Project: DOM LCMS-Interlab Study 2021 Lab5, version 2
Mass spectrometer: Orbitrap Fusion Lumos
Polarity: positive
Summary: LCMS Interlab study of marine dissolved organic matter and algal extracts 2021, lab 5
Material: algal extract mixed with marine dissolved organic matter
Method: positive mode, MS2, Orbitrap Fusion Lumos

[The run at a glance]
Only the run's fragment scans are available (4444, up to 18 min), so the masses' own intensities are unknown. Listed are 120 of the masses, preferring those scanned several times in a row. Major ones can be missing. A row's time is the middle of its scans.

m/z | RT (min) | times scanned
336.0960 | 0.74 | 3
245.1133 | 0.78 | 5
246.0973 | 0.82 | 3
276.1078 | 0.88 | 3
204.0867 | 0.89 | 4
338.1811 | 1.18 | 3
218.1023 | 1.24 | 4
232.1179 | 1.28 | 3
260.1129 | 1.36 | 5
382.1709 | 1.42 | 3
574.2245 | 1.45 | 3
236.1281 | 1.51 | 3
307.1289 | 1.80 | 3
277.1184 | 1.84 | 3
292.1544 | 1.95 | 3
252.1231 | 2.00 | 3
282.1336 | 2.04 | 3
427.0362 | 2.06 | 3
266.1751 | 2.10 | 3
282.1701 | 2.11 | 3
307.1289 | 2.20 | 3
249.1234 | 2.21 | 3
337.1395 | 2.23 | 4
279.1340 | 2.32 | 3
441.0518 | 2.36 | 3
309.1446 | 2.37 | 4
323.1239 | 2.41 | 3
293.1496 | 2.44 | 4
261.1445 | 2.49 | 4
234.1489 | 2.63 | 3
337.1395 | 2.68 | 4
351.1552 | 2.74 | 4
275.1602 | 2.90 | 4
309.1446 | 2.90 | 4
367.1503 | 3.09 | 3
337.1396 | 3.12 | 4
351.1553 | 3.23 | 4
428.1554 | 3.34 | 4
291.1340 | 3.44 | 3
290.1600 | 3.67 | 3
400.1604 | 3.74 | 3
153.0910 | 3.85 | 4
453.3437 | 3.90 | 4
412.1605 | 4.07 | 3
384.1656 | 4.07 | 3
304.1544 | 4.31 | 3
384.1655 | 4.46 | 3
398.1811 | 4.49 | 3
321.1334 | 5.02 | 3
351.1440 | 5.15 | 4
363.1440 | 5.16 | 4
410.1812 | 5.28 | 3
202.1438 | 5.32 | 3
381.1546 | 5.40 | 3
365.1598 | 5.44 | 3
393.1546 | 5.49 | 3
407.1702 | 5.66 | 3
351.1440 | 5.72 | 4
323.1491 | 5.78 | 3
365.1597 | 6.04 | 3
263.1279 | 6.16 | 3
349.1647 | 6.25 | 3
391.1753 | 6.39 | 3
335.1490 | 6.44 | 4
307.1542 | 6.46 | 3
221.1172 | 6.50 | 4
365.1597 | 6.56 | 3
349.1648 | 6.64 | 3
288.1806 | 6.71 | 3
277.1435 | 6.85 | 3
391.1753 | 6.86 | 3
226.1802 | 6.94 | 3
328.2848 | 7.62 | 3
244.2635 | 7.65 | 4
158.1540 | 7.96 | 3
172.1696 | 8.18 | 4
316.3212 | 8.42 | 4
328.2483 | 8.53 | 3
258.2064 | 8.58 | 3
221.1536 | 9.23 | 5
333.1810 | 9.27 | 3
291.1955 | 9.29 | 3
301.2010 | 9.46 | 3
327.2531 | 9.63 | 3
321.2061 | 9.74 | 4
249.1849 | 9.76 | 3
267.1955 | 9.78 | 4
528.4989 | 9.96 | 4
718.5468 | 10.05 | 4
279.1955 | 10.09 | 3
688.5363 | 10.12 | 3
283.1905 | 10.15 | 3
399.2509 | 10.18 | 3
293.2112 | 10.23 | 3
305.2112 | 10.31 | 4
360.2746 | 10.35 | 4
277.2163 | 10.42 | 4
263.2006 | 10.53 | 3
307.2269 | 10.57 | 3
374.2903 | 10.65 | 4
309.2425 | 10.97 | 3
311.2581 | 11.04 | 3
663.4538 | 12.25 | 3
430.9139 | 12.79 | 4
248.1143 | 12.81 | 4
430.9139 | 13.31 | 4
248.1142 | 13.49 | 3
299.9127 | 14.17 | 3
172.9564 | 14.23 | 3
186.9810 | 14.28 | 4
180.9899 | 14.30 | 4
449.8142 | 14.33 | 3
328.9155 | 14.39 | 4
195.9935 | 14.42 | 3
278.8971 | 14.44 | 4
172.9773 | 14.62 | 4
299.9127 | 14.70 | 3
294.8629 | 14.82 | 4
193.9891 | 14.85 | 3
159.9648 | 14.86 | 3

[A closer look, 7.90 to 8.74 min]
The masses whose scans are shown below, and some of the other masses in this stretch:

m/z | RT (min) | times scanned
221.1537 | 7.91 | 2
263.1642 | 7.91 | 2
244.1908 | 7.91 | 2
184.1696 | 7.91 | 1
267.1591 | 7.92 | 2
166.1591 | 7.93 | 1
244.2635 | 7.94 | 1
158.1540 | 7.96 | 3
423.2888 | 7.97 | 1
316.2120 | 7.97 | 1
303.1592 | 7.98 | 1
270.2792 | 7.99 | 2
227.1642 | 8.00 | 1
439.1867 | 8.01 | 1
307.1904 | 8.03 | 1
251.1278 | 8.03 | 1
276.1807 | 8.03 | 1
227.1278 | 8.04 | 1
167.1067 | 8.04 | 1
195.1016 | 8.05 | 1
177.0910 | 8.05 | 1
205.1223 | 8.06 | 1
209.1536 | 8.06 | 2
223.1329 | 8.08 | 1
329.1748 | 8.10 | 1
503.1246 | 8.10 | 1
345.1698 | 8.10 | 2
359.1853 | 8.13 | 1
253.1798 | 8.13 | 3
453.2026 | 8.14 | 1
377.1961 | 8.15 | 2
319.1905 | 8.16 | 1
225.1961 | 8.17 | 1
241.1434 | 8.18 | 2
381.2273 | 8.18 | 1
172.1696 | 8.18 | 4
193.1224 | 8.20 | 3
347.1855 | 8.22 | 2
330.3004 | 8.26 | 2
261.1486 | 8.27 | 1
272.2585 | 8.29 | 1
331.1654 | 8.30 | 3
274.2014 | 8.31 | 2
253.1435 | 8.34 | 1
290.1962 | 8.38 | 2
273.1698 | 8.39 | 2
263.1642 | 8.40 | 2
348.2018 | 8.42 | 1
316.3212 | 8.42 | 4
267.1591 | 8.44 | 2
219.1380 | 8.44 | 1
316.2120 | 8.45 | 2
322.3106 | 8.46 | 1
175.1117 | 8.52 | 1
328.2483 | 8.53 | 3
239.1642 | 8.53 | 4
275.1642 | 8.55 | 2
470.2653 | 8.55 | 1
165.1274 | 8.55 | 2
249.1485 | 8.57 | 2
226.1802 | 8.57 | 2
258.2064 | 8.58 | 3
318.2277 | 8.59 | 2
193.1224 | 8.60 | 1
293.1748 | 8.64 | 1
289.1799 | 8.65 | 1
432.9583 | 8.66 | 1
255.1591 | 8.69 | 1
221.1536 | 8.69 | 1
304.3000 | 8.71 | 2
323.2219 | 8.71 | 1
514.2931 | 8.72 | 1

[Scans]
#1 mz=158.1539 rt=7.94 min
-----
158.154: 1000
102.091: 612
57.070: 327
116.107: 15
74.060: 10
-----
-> Likely formula C9H19NO ([M+H]+, ion C9H20NO+).
Peak formulas, by exact mass: 158.154 = precursor; 102.091 = C5H12NO+ (loss of C4H8); 57.070 = C4H9+ (loss of C5H11NO)

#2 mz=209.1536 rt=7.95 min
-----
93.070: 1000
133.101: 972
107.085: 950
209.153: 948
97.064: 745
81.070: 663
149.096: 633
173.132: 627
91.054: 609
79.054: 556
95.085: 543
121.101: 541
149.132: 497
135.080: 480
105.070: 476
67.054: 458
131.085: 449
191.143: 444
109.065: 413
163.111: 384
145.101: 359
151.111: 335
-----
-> Ion formula C13H21O2+; adduct and structure open.
Peak formulas, by exact mass: 209.153 = precursor; 191.143 = C13H19O+ (loss of H2O); 173.132 = C13H17+ (loss of 2 H2O); 163.111 = C11H15O+ (loss of C2H6O); 151.111 = C10H15O+ (loss of C3H6O); 149.132 = C11H17+ (loss of C2H4O2); 149.096 = C10H13O+ (loss of C3H8O); 145.101 = C11H13+; 135.080 = C9H11O+ (loss of C4H10O); 133.101 = C10H13+ (loss of C3H8O2); 131.085 = C10H11+; 121.101 = C9H13+ (loss of C4H8O2); 109.065 = C7H9O+ (loss of C6H12O); 107.085 = C8H11+ (loss of C5H10O2); 105.070 = C8H9+ (loss of C5H12O2); 97.064 = C6H9O+ (loss of C7H12O); 95.085 = C7H11+ (loss of C6H10O2); 93.070 = C7H9+ (loss of C6H12O2); 91.054 = C7H7+ (loss of C6H14O2); 81.070 = C6H9+ (loss of C7H12O2); 79.054 = C6H7+ (loss of C7H14O2); 67.054 = C5H7+ (loss of C8H14O2)

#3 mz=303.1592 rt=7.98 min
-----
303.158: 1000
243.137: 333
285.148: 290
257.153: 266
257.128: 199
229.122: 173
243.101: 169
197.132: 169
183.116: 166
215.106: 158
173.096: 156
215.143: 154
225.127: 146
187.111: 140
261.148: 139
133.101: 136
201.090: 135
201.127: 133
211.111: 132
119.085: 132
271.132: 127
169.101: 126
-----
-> Ion formula C18H23O4+; adduct and structure open.
Peak formulas, by exact mass: 303.158 = precursor; 285.148 = C18H21O3+ (loss of H2O); 271.132 = C17H19O3+ (loss of CH4O); 261.148 = C16H21O3+ (loss of C2H2O); 257.153 = C17H21O2+ (loss of CH2O2); 243.137 = C16H19O2+ (loss of C2H4O2); 243.101 = C15H15O3+ (loss of C3H8O); 229.122 = C15H17O2+ (loss of C3H6O2); 225.127 = C16H17O+ (loss of C2H6O3); 215.143 = C15H19O+ (loss of C3H4O3); 215.106 = C14H15O2+ (loss of C4H8O2); 211.111 = C15H15O+ (loss of C3H8O3); 201.127 = C14H17O+ (loss of C4H6O3); 201.090 = C13H13O2+ (loss of C5H10O2); 197.132 = C15H17+ (loss of C3H6O4); 187.111 = C13H15O+ (loss of C5H8O3); 183.116 = C14H15+ (loss of C4H8O4); 173.096 = C12H13O+ (loss of C6H10O3); 169.101 = C13H13+ (loss of C5H10O4); 133.101 = C10H13+ (loss of C8H10O4); 119.085 = C9H11+ (loss of C9H12O4)

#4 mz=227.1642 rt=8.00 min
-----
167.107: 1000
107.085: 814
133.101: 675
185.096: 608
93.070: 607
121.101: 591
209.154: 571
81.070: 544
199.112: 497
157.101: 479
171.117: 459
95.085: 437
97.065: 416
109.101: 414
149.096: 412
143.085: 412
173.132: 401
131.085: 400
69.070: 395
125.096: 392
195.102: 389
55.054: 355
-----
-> Ion formula C13H23O3+; adduct and structure open.
Peak formulas, by exact mass: 209.154 = C13H21O2+ (loss of H2O); 173.132 = C13H17+ (loss of 3 H2O); 167.107 = C10H15O2+ (loss of C3H8O); 157.101 = C12H13+; 149.096 = C10H13O+; 143.085 = C11H11+; 133.101 = C10H13+; 131.085 = C10H11+; 125.096 = C8H13O+ (loss of C5H10O2); 121.101 = C9H13+ (loss of C4H10O3); 109.101 = C8H13+ (loss of C5H10O3); 107.085 = C8H11+ (loss of C5H12O3); 97.065 = C6H9O+ (loss of C7H14O2); 95.085 = C7H11+ (loss of C6H12O3); 93.070 = C7H9+ (loss of C6H14O3); 81.070 = C6H9+ (loss of C7H14O3); 69.070 = C5H9+ (loss of C8H14O3); 55.054 = C4H7+ (loss of C9H16O3)

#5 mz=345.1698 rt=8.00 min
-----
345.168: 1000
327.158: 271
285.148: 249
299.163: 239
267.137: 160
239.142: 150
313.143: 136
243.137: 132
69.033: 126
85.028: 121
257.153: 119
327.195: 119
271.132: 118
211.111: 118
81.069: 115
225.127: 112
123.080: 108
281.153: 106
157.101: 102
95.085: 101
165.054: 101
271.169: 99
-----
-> Ion formula C20H25O5+; adduct and structure open.
Peak formulas, by exact mass: 345.168 = precursor; 327.158 = C20H23O4+ (loss of H2O); 313.143 = C19H21O4+ (loss of CH4O); 299.163 = C19H23O3+ (loss of CH2O2); 285.148 = C18H21O3+ (loss of C2H4O2); 281.153 = C19H21O2+ (loss of CH2O2 + H2O); 271.169 = C18H23O2+ (loss of C2H2O3); 271.132 = C17H19O3+ (loss of C3H6O2); 267.137 = C18H19O2+ (loss of C2H6O3); 257.153 = C17H21O2+ (loss of C3H4O3); 243.137 = C16H19O2+ (loss of C4H6O3); 239.142 = C17H19O+ (loss of C3H6O4); 225.127 = C16H17O+ (loss of C4H8O4); 211.111 = C15H15O+ (loss of C5H10O4); 165.054 = C9H9O3+ (loss of C11H16O2); 157.101 = C12H13+ (loss of C8H12O5); 123.080 = C8H11O+; 95.085 = C7H11+; 85.028 = C4H5O2+; 81.069 = C6H9+; 69.033 = C4H5O+

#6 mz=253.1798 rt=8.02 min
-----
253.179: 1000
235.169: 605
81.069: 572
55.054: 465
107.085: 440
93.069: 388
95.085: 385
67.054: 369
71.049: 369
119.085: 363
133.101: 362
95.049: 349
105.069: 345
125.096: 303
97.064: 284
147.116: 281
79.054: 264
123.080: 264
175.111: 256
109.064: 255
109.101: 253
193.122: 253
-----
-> Ion formula C15H25O3+; adduct and structure open.
Peak formulas, by exact mass: 253.179 = precursor; 235.169 = C15H23O2+ (loss of H2O); 193.122 = C12H17O2+ (loss of C3H8O); 175.111 = C12H15O+; 147.116 = C11H15+ (loss of C4H10O3); 133.101 = C10H13+ (loss of C5H12O3); 125.096 = C8H13O+ (loss of C7H12O2); 123.080 = C8H11O+ (loss of C7H14O2); 119.085 = C9H11+ (loss of C6H14O3); 109.101 = C8H13+ (loss of C7H12O3); 109.064 = C7H9O+ (loss of C8H16O2); 107.085 = C8H11+ (loss of C7H14O3); 105.069 = C8H9+ (loss of C7H16O3); 97.064 = C6H9O+ (loss of C9H16O2); 95.085 = C7H11+ (loss of C8H14O3); 95.049 = C6H7O+ (loss of C9H18O2); 93.069 = C7H9+ (loss of C8H16O3); 81.069 = C6H9+ (loss of C9H16O3); 79.054 = C6H7+ (loss of C9H18O3); 71.049 = C4H7O+ (loss of C11H18O2); 67.054 = C5H7+ (loss of C10H18O3); 55.054 = C4H7+ (loss of C11H18O3)

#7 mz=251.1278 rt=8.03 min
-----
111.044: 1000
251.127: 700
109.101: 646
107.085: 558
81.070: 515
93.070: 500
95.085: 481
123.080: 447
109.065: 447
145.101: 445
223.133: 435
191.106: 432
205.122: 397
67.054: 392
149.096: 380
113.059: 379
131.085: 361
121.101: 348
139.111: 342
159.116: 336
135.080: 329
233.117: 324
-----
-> Likely formula C14H18O4 ([M+H]+, ion C14H19O4+).
Peak formulas, by exact mass: 251.127 = precursor; 233.117 = C14H17O3+ (loss of H2O); 223.133 = C13H19O3+ (loss of CO); 205.122 = C13H17O2+ (loss of CH2O2); 191.106 = C12H15O2+ (loss of C2H4O2); 159.116 = C12H15+ (loss of C2H4O4); 149.096 = C10H13O+ (loss of C4H6O3); 145.101 = C11H13+ (loss of C3H6O4); 139.111 = C9H15O+ (loss of C5H4O3); 135.080 = C9H11O+ (loss of C5H8O3); 131.085 = C10H11+ (loss of C4H8O4); 123.080 = C8H11O+ (loss of C6H8O3); 121.101 = C9H13+ (loss of C5H6O4); 113.059 = C6H9O2+ (loss of C8H10O2); 111.044 = C6H7O2+ (loss of C8H12O2); 109.101 = C8H13+ (loss of C6H6O4); 109.065 = C7H9O+ (loss of C7H10O3); 107.085 = C8H11+ (loss of C6H8O4); 95.085 = C7H11+ (loss of C7H8O4); 93.070 = C7H9+ (loss of C7H10O4); 81.070 = C6H9+ (loss of C8H10O4); 67.054 = C5H7+ (loss of C9H12O4)

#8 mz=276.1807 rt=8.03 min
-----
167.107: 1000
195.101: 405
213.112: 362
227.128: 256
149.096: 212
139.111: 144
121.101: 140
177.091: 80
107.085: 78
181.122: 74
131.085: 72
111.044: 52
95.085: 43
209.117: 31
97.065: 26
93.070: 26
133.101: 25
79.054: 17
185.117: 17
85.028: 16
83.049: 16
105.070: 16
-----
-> Ion formula C13H26NO5+; adduct and structure open.
Peak formulas, by exact mass: 227.128 = C12H19O4+; 213.112 = C11H17O4+; 195.101 = C11H15O3+; 181.122 = C11H17O2+; 177.091 = C11H13O2+; 167.107 = C10H15O2+; 149.096 = C10H13O+; 139.111 = C9H15O+ (loss of C4H11NO4); 131.085 = C10H11+; 121.101 = C9H13+; 111.044 = C6H7O2+; 107.085 = C8H11+; 95.085 = C7H11+ (loss of C6H15NO5)

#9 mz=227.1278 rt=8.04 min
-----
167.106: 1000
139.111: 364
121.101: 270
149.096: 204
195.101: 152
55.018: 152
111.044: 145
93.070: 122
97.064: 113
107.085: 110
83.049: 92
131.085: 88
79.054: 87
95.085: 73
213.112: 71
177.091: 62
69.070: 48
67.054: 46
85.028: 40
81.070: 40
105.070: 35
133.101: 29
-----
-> Ion formula C12H19O4+; adduct and structure open.
Peak formulas, by exact mass: 213.112 = C11H17O4+ (loss of CH2); 195.101 = C11H15O3+ (loss of CH4O); 177.091 = C11H13O2+; 167.106 = C10H15O2+ (loss of C2H4O2); 149.096 = C10H13O+ (loss of C2H6O3); 139.111 = C9H15O+ (loss of C3H4O3); 131.085 = C10H11+; 121.101 = C9H13+ (loss of C3H6O4); 111.044 = C6H7O2+ (loss of C6H12O2); 107.085 = C8H11+ (loss of C4H8O4); 97.064 = C6H9O+ (loss of C6H10O3); 95.085 = C7H11+ (loss of C5H8O4); 93.070 = C7H9+ (loss of C5H10O4); 85.028 = C4H5O2+ (loss of C8H14O2); 83.049 = C5H7O+ (loss of C7H12O3); 79.054 = C6H7+ (loss of C6H12O4); 69.070 = C5H9+ (loss of C7H10O4); 67.054 = C5H7+ (loss of C7H12O4); 55.018 = C3H3O+ (loss of C9H16O3)

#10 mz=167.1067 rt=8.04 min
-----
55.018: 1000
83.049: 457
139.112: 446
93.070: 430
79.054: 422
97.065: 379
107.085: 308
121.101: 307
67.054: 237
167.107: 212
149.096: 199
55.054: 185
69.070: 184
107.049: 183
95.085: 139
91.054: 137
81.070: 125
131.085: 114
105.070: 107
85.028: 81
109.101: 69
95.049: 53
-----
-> Ion formula C10H15O2+; adduct and structure open.
Peak formulas, by exact mass: 167.107 = precursor; 149.096 = C10H13O+ (loss of H2O); 139.112 = C9H15O+ (loss of CO); 131.085 = C10H11+ (loss of 2 H2O); 121.101 = C9H13+ (loss of CH2O2); 109.101 = C8H13+ (loss of C2H2O2); 107.085 = C8H11+ (loss of C2H4O2); 107.049 = C7H7O+ (loss of C3H8O); 105.070 = C8H9+ (loss of C2H6O2); 97.065 = C6H9O+ (loss of C4H6O); 95.085 = C7H11+ (loss of C3H4O2); 95.049 = C6H7O+ (loss of C4H8O); 93.070 = C7H9+ (loss of C3H6O2); 91.054 = C7H7+ (loss of C3H8O2); 85.028 = C4H5O2+ (loss of C6H10); 83.049 = C5H7O+ (loss of C5H8O); 81.070 = C6H9+ (loss of C4H6O2); 79.054 = C6H7+ (loss of C4H8O2); 69.070 = C5H9+ (loss of C5H6O2); 67.054 = C5H7+ (loss of C5H8O2); 55.054 = C4H7+ (loss of C6H8O2); 55.018 = C3H3O+ (loss of C7H12O)

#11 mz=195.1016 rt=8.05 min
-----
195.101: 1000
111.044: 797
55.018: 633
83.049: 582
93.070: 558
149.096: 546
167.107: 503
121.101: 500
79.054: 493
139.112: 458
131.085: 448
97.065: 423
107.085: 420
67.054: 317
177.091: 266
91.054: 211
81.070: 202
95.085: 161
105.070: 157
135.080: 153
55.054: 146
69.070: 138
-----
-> Ion formula C11H15O3+; adduct and structure open.
Peak formulas, by exact mass: 195.101 = precursor; 177.091 = C11H13O2+ (loss of H2O); 167.107 = C10H15O2+ (loss of CO); 149.096 = C10H13O+ (loss of CH2O2); 139.112 = C9H15O+ (loss of C2O2); 135.080 = C9H11O+ (loss of C2H4O2); 131.085 = C10H11+ (loss of CH2O2 + H2O); 121.101 = C9H13+ (loss of C2H2O3); 111.044 = C6H7O2+ (loss of C5H8O); 107.085 = C8H11+ (loss of C3H4O3); 105.070 = C8H9+ (loss of C3H6O3); 97.065 = C6H9O+ (loss of C5H6O2); 95.085 = C7H11+ (loss of C4H4O3); 93.070 = C7H9+ (loss of C4H6O3); 91.054 = C7H7+ (loss of C4H8O3); 83.049 = C5H7O+ (loss of C6H8O2); 81.070 = C6H9+ (loss of C5H6O3); 79.054 = C6H7+ (loss of C5H8O3); 69.070 = C5H9+ (loss of C6H6O3); 67.054 = C5H7+ (loss of C6H8O3); 55.054 = C4H7+ (loss of C7H8O3); 55.018 = C3H3O+ (loss of C8H12O2)

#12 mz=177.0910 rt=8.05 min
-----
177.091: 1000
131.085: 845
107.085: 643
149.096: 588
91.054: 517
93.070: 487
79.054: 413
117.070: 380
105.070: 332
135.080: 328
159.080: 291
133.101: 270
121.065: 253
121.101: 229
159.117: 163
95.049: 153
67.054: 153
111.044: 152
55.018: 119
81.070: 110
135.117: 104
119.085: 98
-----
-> Ion formula C11H13O2+; adduct and structure open.
Peak formulas, by exact mass: 177.091 = precursor; 159.080 = C11H11O+ (loss of H2O); 149.096 = C10H13O+ (loss of CO); 135.080 = C9H11O+ (loss of C2H2O); 133.101 = C10H13+ (loss of CO2); 131.085 = C10H11+ (loss of CH2O2); 121.101 = C9H13+ (loss of C2O2); 121.065 = C8H9O+ (loss of C3H4O); 119.085 = C9H11+ (loss of C2H2O2); 117.070 = C9H9+ (loss of C2H4O2); 111.044 = C6H7O2+ (loss of C5H6); 107.085 = C8H11+ (loss of C3H2O2); 105.070 = C8H9+ (loss of C3H4O2); 95.049 = C6H7O+ (loss of C5H6O); 93.070 = C7H9+ (loss of C4H4O2); 91.054 = C7H7+ (loss of C4H6O2); 81.070 = C6H9+ (loss of C5H4O2); 79.054 = C6H7+ (loss of C5H6O2); 67.054 = C5H7+ (loss of C6H6O2); 55.018 = C3H3O+ (loss of C8H10O)

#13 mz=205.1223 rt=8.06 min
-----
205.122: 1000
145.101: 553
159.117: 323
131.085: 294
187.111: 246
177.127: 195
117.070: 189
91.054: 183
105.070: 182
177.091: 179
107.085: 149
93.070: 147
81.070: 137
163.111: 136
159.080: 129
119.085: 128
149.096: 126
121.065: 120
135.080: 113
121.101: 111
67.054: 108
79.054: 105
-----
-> Ion formula C13H17O2+; adduct and structure open.
Peak formulas, by exact mass: 205.122 = precursor; 187.111 = C13H15O+ (loss of H2O); 177.127 = C12H17O+ (loss of CO); 177.091 = C11H13O2+ (loss of C2H4); 163.111 = C11H15O+ (loss of C2H2O); 159.117 = C12H15+ (loss of CH2O2); 159.080 = C11H11O+ (loss of C2H6O); 149.096 = C10H13O+ (loss of C3H4O); 145.101 = C11H13+ (loss of C2H4O2); 135.080 = C9H11O+ (loss of C4H6O); 131.085 = C10H11+ (loss of C3H6O2); 121.101 = C9H13+ (loss of C4H4O2); 121.065 = C8H9O+ (loss of C5H8O); 119.085 = C9H11+ (loss of C4H6O2); 117.070 = C9H9+ (loss of C4H8O2); 107.085 = C8H11+ (loss of C5H6O2); 105.070 = C8H9+ (loss of C5H8O2); 93.070 = C7H9+ (loss of C6H8O2); 91.054 = C7H7+ (loss of C6H10O2); 81.070 = C6H9+ (loss of C7H8O2); 79.054 = C6H7+ (loss of C7H10O2); 67.054 = C5H7+ (loss of C8H10O2)

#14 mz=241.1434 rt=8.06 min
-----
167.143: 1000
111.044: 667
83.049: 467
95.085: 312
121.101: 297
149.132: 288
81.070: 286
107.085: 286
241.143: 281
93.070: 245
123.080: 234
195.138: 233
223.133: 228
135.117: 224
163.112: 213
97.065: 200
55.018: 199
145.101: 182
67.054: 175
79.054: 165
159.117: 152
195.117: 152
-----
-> Ion formula C13H21O4+; adduct and structure open.
Peak formulas, by exact mass: 241.143 = precursor; 223.133 = C13H19O3+ (loss of H2O); 195.138 = C12H19O2+ (loss of CH2O2); 167.143 = C11H19O+ (loss of C2H2O3); 163.112 = C11H15O+ (loss of C2H6O3); 159.117 = C12H15+; 149.132 = C11H17+ (loss of C2H4O4); 145.101 = C11H13+; 135.117 = C10H15+ (loss of C3H6O4); 123.080 = C8H11O+ (loss of C5H10O3); 121.101 = C9H13+ (loss of C4H8O4); 111.044 = C6H7O2+ (loss of C7H14O2); 107.085 = C8H11+ (loss of C5H10O4); 97.065 = C6H9O+ (loss of C7H12O3); 95.085 = C7H11+ (loss of C6H10O4); 93.070 = C7H9+ (loss of C6H12O4); 83.049 = C5H7O+ (loss of C8H14O3); 81.070 = C6H9+ (loss of C7H12O4); 79.054 = C6H7+ (loss of C7H14O4); 67.054 = C5H7+ (loss of C8H14O4); 55.018 = C3H3O+ (loss of C10H18O3)

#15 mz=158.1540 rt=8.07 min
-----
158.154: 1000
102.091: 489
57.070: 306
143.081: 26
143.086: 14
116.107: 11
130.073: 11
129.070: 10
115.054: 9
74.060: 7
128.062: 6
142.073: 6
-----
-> Likely formula C9H19NO ([M+H]+, ion C9H20NO+).
Peak formulas, by exact mass: 158.154 = precursor; 102.091 = C5H12NO+ (loss of C4H8); 57.070 = C4H9+ (loss of C5H11NO)

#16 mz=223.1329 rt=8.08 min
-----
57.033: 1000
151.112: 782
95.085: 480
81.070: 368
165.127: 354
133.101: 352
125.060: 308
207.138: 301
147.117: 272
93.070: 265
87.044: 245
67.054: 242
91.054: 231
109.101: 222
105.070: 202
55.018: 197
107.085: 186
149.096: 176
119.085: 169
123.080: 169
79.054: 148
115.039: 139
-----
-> Ion formula C13H19O3+; adduct and structure open.
Peak formulas, by exact mass: 165.127 = C11H17O+ (loss of C2H2O2); 151.112 = C10H15O+ (loss of C3H4O2); 149.096 = C10H13O+ (loss of C3H6O2); 147.117 = C11H15+ (loss of C2H4O3); 133.101 = C10H13+ (loss of C3H6O3); 125.060 = C7H9O2+ (loss of C6H10O); 123.080 = C8H11O+ (loss of C5H8O2); 119.085 = C9H11+ (loss of C4H8O3); 115.039 = C5H7O3+ (loss of C8H12); 109.101 = C8H13+ (loss of C5H6O3); 107.085 = C8H11+ (loss of C5H8O3); 105.070 = C8H9+ (loss of C5H10O3); 95.085 = C7H11+ (loss of C6H8O3); 93.070 = C7H9+ (loss of C6H10O3); 91.054 = C7H7+ (loss of C6H12O3); 87.044 = C4H7O2+ (loss of C9H12O); 81.070 = C6H9+ (loss of C7H10O3); 79.054 = C6H7+ (loss of C7H12O3); 67.054 = C5H7+ (loss of C8H12O3); 57.033 = C3H5O+ (loss of C10H14O2); 55.018 = C3H3O+ (loss of C10H16O2)

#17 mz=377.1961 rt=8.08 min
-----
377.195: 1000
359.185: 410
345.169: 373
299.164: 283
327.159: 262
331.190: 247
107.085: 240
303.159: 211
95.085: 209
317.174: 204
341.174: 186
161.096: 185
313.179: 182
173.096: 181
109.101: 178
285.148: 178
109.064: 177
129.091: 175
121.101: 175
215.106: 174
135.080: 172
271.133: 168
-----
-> Ion formula C21H29O6+; adduct and structure open. Class: Prenol lipids.
Peak formulas, by exact mass: 377.195 = precursor; 359.185 = C21H27O5+ (loss of H2O); 345.169 = C20H25O5+ (loss of CH4O); 341.174 = C21H25O4+ (loss of 2 H2O); 331.190 = C20H27O4+ (loss of CH2O2); 327.159 = C20H23O4+; 317.174 = C19H25O4+ (loss of C2H4O2); 313.179 = C20H25O3+ (loss of CH2O2 + H2O); 303.159 = C18H23O4+ (loss of C3H6O2); 299.164 = C19H23O3+ (loss of C2H6O3); 285.148 = C18H21O3+ (loss of C3H8O3); 271.133 = C17H19O3+ (loss of C4H10O3); 215.106 = C14H15O2+ (loss of C7H14O4); 173.096 = C12H13O+; 161.096 = C11H13O+; 135.080 = C9H11O+; 129.091 = C7H13O2+; 121.101 = C9H13+; 109.101 = C8H13+; 109.064 = C7H9O+; 107.085 = C8H11+; 95.085 = C7H11+

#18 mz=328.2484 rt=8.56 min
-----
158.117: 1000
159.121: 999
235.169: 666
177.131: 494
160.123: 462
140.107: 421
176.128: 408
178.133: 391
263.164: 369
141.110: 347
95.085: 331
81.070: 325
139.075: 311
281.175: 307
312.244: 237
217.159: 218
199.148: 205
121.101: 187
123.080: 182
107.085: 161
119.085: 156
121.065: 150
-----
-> Ion formula C18H34NO4+; adduct and structure open.
Peak formulas, by exact mass: 235.169 = C15H23O2+; 217.159 = C15H21O+; 199.148 = C15H19+; 176.128 = C8H18NO3+ (loss of C10H16O); 158.117 = C8H16NO2+ (loss of C10H18O2); 139.075 = C8H11O2+ (loss of C10H23NO2); 123.080 = C8H11O+; 121.101 = C9H13+; 121.065 = C8H9O+; 119.085 = C9H11+; 107.085 = C8H11+; 95.085 = C7H11+; 81.070 = C6H9+

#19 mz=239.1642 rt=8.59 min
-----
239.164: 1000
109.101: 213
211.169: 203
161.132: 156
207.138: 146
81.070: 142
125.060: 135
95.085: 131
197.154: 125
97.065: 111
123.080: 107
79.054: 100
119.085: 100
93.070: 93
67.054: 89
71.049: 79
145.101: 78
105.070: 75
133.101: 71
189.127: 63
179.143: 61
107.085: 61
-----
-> Ion formula C14H23O3+; adduct and structure open.
Peak formulas, by exact mass: 239.164 = precursor; 211.169 = C13H23O2+ (loss of CO); 207.138 = C13H19O2+ (loss of CH4O); 197.154 = C12H21O2+ (loss of C2H2O); 189.127 = C13H17O+; 179.143 = C12H19O+ (loss of C2H4O2); 161.132 = C12H17+ (loss of C2H6O3); 145.101 = C11H13+; 133.101 = C10H13+ (loss of C4H10O3); 125.060 = C7H9O2+ (loss of C7H14O); 123.080 = C8H11O+ (loss of C6H12O2); 119.085 = C9H11+ (loss of C5H12O3); 109.101 = C8H13+ (loss of C6H10O3); 107.085 = C8H11+ (loss of C6H12O3); 105.070 = C8H9+ (loss of C6H14O3); 97.065 = C6H9O+ (loss of C8H14O2); 95.085 = C7H11+ (loss of C7H12O3); 93.070 = C7H9+ (loss of C7H14O3); 81.070 = C6H9+ (loss of C8H14O3); 79.054 = C6H7+ (loss of C8H16O3); 71.049 = C4H7O+ (loss of C10H16O2); 67.054 = C5H7+ (loss of C9H16O3)

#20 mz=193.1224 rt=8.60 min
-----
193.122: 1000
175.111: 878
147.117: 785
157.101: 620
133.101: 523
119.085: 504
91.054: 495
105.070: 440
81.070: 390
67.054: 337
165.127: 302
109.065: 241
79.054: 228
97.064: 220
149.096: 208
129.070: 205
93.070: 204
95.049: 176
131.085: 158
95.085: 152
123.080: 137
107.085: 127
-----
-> Ion formula C12H17O2+; adduct and structure open.
Peak formulas, by exact mass: 193.122 = precursor; 175.111 = C12H15O+ (loss of H2O); 165.127 = C11H17O+ (loss of CO); 157.101 = C12H13+ (loss of 2 H2O); 149.096 = C10H13O+ (loss of C2H4O); 147.117 = C11H15+ (loss of CH2O2); 133.101 = C10H13+ (loss of C2H4O2); 131.085 = C10H11+ (loss of C2H6O2); 129.070 = C10H9+; 123.080 = C8H11O+ (loss of C4H6O); 119.085 = C9H11+ (loss of C3H6O2); 109.065 = C7H9O+ (loss of C5H8O); 107.085 = C8H11+ (loss of C4H6O2); 105.070 = C8H9+ (loss of C4H8O2); 97.064 = C6H9O+ (loss of C6H8O); 95.085 = C7H11+ (loss of C5H6O2); 95.049 = C6H7O+ (loss of C6H10O); 93.070 = C7H9+ (loss of C5H8O2); 91.054 = C7H7+ (loss of C5H10O2); 81.070 = C6H9+ (loss of C6H8O2); 79.054 = C6H7+ (loss of C6H10O2); 67.054 = C5H7+ (loss of C7H10O2)

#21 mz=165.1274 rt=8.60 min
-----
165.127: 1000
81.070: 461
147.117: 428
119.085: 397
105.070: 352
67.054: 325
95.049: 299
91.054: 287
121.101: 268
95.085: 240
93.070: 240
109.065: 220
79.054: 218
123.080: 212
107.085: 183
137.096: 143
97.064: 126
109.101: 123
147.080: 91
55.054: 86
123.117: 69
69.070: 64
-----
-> Ion formula C11H17O+; adduct and structure open. Class: Organooxygen compounds. Possibly formed in the source.
Peak formulas, by exact mass: 165.127 = precursor; 147.117 = C11H15+ (loss of H2O); 137.096 = C9H13O+ (loss of C2H4); 123.117 = C9H15+ (loss of C2H2O); 123.080 = C8H11O+ (loss of C3H6); 121.101 = C9H13+ (loss of C2H4O); 119.085 = C9H11+ (loss of C2H6O); 109.101 = C8H13+ (loss of C3H4O); 109.065 = C7H9O+ (loss of C4H8); 107.085 = C8H11+ (loss of C3H6O); 105.070 = C8H9+ (loss of C3H8O); 97.064 = C6H9O+ (loss of C5H8); 95.085 = C7H11+ (loss of C4H6O); 95.049 = C6H7O+ (loss of C5H10); 93.070 = C7H9+ (loss of C4H8O); 91.054 = C7H7+ (loss of C4H10O); 81.070 = C6H9+ (loss of C5H8O); 79.054 = C6H7+ (loss of C5H10O); 69.070 = C5H9+ (loss of C6H8O); 67.054 = C5H7+ (loss of C6H10O); 55.054 = C4H7+ (loss of C7H10O)

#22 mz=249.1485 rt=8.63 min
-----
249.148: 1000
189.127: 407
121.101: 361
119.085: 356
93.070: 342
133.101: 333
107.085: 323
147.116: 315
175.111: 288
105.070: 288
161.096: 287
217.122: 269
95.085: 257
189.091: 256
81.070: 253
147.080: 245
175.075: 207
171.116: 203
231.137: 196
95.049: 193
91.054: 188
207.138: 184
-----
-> Ion formula C15H21O3+; adduct and structure open.
Peak formulas, by exact mass: 249.148 = precursor; 231.137 = C15H19O2+ (loss of H2O); 217.122 = C14H17O2+ (loss of CH4O); 207.138 = C13H19O2+ (loss of C2H2O); 189.127 = C13H17O+ (loss of C2H4O2); 189.091 = C12H13O2+ (loss of C3H8O); 175.111 = C12H15O+ (loss of C3H6O2); 175.075 = C11H11O2+ (loss of C4H10O); 171.116 = C13H15+ (loss of C2H6O3); 161.096 = C11H13O+ (loss of C4H8O2); 147.116 = C11H15+ (loss of C4H6O3); 147.080 = C10H11O+ (loss of C5H10O2); 133.101 = C10H13+ (loss of C5H8O3); 121.101 = C9H13+ (loss of C6H8O3); 119.085 = C9H11+ (loss of C6H10O3); 107.085 = C8H11+ (loss of C7H10O3); 105.070 = C8H9+ (loss of C7H12O3); 95.085 = C7H11+ (loss of C8H10O3); 95.049 = C6H7O+ (loss of C9H14O2); 93.070 = C7H9+ (loss of C8H12O3); 91.054 = C7H7+ (loss of C8H14O3); 81.070 = C6H9+ (loss of C9H12O3)

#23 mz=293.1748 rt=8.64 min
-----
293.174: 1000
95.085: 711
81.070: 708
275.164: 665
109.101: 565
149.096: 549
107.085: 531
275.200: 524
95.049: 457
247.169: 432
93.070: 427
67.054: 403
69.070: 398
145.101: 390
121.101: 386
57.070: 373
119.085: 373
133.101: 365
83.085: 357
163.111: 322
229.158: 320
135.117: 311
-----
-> Ion formula C17H25O4+; adduct and structure open.
Peak formulas, by exact mass: 293.174 = precursor; 275.164 = C17H23O3+ (loss of H2O); 247.169 = C16H23O2+ (loss of CH2O2); 229.158 = C16H21O+ (loss of CH2O2 + H2O); 163.111 = C11H15O+ (loss of C6H10O3); 149.096 = C10H13O+ (loss of C7H12O3); 145.101 = C11H13+ (loss of C6H12O4); 135.117 = C10H15+ (loss of C7H10O4); 133.101 = C10H13+ (loss of C7H12O4); 121.101 = C9H13+ (loss of C8H12O4); 119.085 = C9H11+ (loss of C8H14O4); 109.101 = C8H13+ (loss of C9H12O4); 107.085 = C8H11+ (loss of C9H14O4); 95.085 = C7H11+ (loss of C10H14O4); 95.049 = C6H7O+ (loss of C11H18O3); 93.070 = C7H9+; 83.085 = C6H11+; 81.070 = C6H9+; 69.070 = C5H9+; 67.054 = C5H7+; 57.070 = C4H9+

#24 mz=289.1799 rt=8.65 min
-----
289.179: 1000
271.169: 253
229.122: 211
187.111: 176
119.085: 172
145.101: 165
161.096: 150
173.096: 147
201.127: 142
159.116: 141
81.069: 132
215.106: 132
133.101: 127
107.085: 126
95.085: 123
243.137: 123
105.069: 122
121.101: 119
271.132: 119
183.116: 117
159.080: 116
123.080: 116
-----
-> Ion formula C18H25O3+; adduct and structure open.
Candidates, with the chance of each: CCC=CCC1=C(C=CC(O)CCCCC(=O)O)CCC1=O as [M+H-H2O]+, p=0.04; CCC1C=CC(=O)C1C=CC(O)CC=CCCCCC(=O)O as [M+H-H2O]+, p=0.03; CCC=CCC1C(=O)C=CC1C=C=CCCCCC(=O)O as [M+H]+, p=0.03; not listed, p=0.90
Peak formulas, by exact mass: 289.179 = precursor; 271.169 = C18H23O2+ (loss of H2O); 243.137 = C16H19O2+ (loss of C2H6O); 229.122 = C15H17O2+ (loss of C3H8O); 215.106 = C14H15O2+ (loss of C4H10O); 201.127 = C14H17O+ (loss of C4H8O2); 187.111 = C13H15O+ (loss of C5H10O2); 183.116 = C14H15+ (loss of C4H10O3); 173.096 = C12H13O+ (loss of C6H12O2); 161.096 = C11H13O+ (loss of C7H12O2); 159.116 = C12H15+ (loss of C6H10O3); 159.080 = C11H11O+ (loss of C7H14O2); 145.101 = C11H13+ (loss of C7H12O3); 133.101 = C10H13+ (loss of C8H12O3); 123.080 = C8H11O+ (loss of C10H14O2); 121.101 = C9H13+ (loss of C9H12O3); 119.085 = C9H11+ (loss of C9H14O3); 107.085 = C8H11+ (loss of C10H14O3); 105.069 = C8H9+ (loss of C10H16O3); 95.085 = C7H11+ (loss of C11H14O3); 81.069 = C6H9+

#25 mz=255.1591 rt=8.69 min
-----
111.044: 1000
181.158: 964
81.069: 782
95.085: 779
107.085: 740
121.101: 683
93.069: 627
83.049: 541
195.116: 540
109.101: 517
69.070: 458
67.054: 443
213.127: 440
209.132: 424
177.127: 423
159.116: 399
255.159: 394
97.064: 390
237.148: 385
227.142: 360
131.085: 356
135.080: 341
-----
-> Ion formula C14H23O4+; adduct and structure open.
Peak formulas, by exact mass: 255.159 = precursor; 237.148 = C14H21O3+ (loss of H2O); 181.158 = C12H21O+ (loss of C2H2O3); 177.127 = C12H17O+ (loss of C2H6O3); 159.116 = C12H15+; 135.080 = C9H11O+ (loss of C5H12O3); 131.085 = C10H11+; 121.101 = C9H13+ (loss of C5H10O4); 111.044 = C6H7O2+ (loss of C8H16O2); 109.101 = C8H13+ (loss of C6H10O4); 107.085 = C8H11+ (loss of C6H12O4); 97.064 = C6H9O+ (loss of C8H14O3); 95.085 = C7H11+ (loss of C7H12O4); 93.069 = C7H9+ (loss of C7H14O4); 83.049 = C5H7O+ (loss of C9H16O3); 81.069 = C6H9+ (loss of C8H14O4); 69.070 = C5H9+ (loss of C9H14O4); 67.054 = C5H7+ (loss of C9H16O4)

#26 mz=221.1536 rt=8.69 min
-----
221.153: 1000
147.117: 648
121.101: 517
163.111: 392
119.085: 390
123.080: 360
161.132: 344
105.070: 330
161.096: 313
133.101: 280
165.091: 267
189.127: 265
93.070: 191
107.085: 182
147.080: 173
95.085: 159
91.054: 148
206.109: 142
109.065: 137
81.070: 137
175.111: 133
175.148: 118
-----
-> Ion formula C14H21O2+; adduct and structure open.
Peak formulas, by exact mass: 221.153 = precursor; 189.127 = C13H17O+ (loss of CH4O); 175.148 = C13H19+ (loss of CH2O2); 175.111 = C12H15O+ (loss of C2H6O); 165.091 = C10H13O2+ (loss of C4H8); 163.111 = C11H15O+ (loss of C3H6O); 161.132 = C12H17+ (loss of C2H4O2); 161.096 = C11H13O+ (loss of C3H8O); 147.117 = C11H15+ (loss of C3H6O2); 147.080 = C10H11O+ (loss of C4H10O); 133.101 = C10H13+ (loss of C4H8O2); 123.080 = C8H11O+ (loss of C6H10O); 121.101 = C9H13+ (loss of C5H8O2); 119.085 = C9H11+ (loss of C5H10O2); 109.065 = C7H9O+ (loss of C7H12O); 107.085 = C8H11+ (loss of C6H10O2); 105.070 = C8H9+ (loss of C6H12O2); 95.085 = C7H11+ (loss of C7H10O2); 93.070 = C7H9+ (loss of C7H12O2); 91.054 = C7H7+ (loss of C7H14O2); 81.070 = C6H9+ (loss of C8H12O2)

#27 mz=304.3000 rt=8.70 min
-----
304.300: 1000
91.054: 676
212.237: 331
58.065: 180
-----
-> [M]+ of C21H38N: Benzododecinium, CCCCCCCCCCCC[N+](C)(C)Cc1ccccc1, or an isomer much like it. Class: Benzene and substituted derivatives.
Peak formulas, by exact mass: 304.300 = precursor; 212.237 = C14H30N+ (loss of C7H8); 91.054 = C7H7+; 58.065 = C3H8N+

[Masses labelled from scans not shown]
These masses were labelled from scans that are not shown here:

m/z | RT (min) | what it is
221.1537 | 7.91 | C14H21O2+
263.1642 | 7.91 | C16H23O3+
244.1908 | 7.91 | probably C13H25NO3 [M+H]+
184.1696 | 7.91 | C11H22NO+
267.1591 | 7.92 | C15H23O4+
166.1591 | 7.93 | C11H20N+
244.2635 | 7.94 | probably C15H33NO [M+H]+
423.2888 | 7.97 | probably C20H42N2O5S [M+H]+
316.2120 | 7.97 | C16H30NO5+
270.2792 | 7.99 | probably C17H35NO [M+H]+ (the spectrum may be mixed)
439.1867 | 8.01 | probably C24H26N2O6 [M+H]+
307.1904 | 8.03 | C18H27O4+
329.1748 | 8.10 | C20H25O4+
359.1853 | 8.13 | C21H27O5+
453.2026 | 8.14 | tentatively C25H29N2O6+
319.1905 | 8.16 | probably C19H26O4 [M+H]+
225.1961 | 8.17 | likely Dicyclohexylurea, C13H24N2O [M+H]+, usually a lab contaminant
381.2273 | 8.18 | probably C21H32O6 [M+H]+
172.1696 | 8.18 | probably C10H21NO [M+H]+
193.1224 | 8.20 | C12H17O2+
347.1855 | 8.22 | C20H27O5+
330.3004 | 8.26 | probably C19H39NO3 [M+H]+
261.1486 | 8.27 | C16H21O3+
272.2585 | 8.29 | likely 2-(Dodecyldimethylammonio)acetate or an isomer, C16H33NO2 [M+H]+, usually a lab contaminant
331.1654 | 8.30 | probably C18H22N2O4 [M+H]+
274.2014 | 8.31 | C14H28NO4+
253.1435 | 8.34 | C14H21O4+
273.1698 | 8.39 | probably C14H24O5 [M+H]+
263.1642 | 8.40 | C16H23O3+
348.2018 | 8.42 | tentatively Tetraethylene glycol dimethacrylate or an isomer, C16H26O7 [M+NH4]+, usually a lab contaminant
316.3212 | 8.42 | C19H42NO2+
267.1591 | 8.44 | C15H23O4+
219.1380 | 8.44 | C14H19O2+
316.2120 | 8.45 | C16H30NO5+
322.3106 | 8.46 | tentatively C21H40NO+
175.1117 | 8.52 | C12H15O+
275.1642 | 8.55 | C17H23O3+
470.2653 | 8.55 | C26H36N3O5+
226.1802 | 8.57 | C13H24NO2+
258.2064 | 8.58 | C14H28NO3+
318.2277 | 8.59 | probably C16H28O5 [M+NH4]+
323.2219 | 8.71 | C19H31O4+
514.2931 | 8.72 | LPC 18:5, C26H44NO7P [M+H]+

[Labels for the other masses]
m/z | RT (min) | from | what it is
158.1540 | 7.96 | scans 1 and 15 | probably C9H19NO [M+H]+
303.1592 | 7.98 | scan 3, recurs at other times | C18H23O4+ (perhaps background, or a peak's tail)
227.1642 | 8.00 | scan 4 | C13H23O3+
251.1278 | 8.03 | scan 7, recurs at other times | probably C14H18O4 [M+H]+ (perhaps background, or a peak's tail)
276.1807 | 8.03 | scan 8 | C13H26NO5+
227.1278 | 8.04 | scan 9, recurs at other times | C12H19O4+ (perhaps background, or a peak's tail)
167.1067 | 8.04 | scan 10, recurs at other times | C10H15O2+ (perhaps background, or a peak's tail)
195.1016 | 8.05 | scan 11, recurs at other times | C11H15O3+ (perhaps background, or a peak's tail)
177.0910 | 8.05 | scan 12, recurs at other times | C11H13O2+ (perhaps background, or a peak's tail)
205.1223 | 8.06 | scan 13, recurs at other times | C13H17O2+ (perhaps background, or a peak's tail)
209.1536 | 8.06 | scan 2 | C13H21O2+
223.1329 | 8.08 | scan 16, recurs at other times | C13H19O3+ (perhaps background, or a peak's tail)
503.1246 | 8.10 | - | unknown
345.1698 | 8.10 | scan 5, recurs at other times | C20H25O5+ (perhaps background, or a peak's tail)
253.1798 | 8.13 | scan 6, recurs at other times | C15H25O3+ (perhaps background, or a peak's tail)
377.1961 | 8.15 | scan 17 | C21H29O6+
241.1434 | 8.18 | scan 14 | C13H21O4+
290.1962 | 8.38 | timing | probably [M+NH4]+ of the molecule that gives 273.1698 (C14H24O5)
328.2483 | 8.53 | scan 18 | C18H34NO4+
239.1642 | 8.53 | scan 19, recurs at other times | C14H23O3+ (perhaps background, or a peak's tail)
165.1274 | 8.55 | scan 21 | C11H17O+
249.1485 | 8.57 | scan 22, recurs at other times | C15H21O3+ (perhaps background, or a peak's tail)
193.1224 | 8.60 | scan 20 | C12H17O2+
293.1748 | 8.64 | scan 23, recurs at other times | C17H25O4+ (perhaps background, or a peak's tail)
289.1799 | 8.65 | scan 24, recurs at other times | C18H25O3+ (perhaps background, or a peak's tail)
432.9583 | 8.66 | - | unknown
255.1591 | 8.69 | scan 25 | C14H23O4+
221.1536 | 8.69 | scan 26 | C14H21O2+
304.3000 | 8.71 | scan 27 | Benzododecinium or an isomer, C21H38N [M]+, usually a lab contaminant

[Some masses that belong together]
- At 8.39 min, 2 masses probably come from one molecule, C14H24O5: 273.1698 [M+H]+ and 290.1962 [M+NH4]+.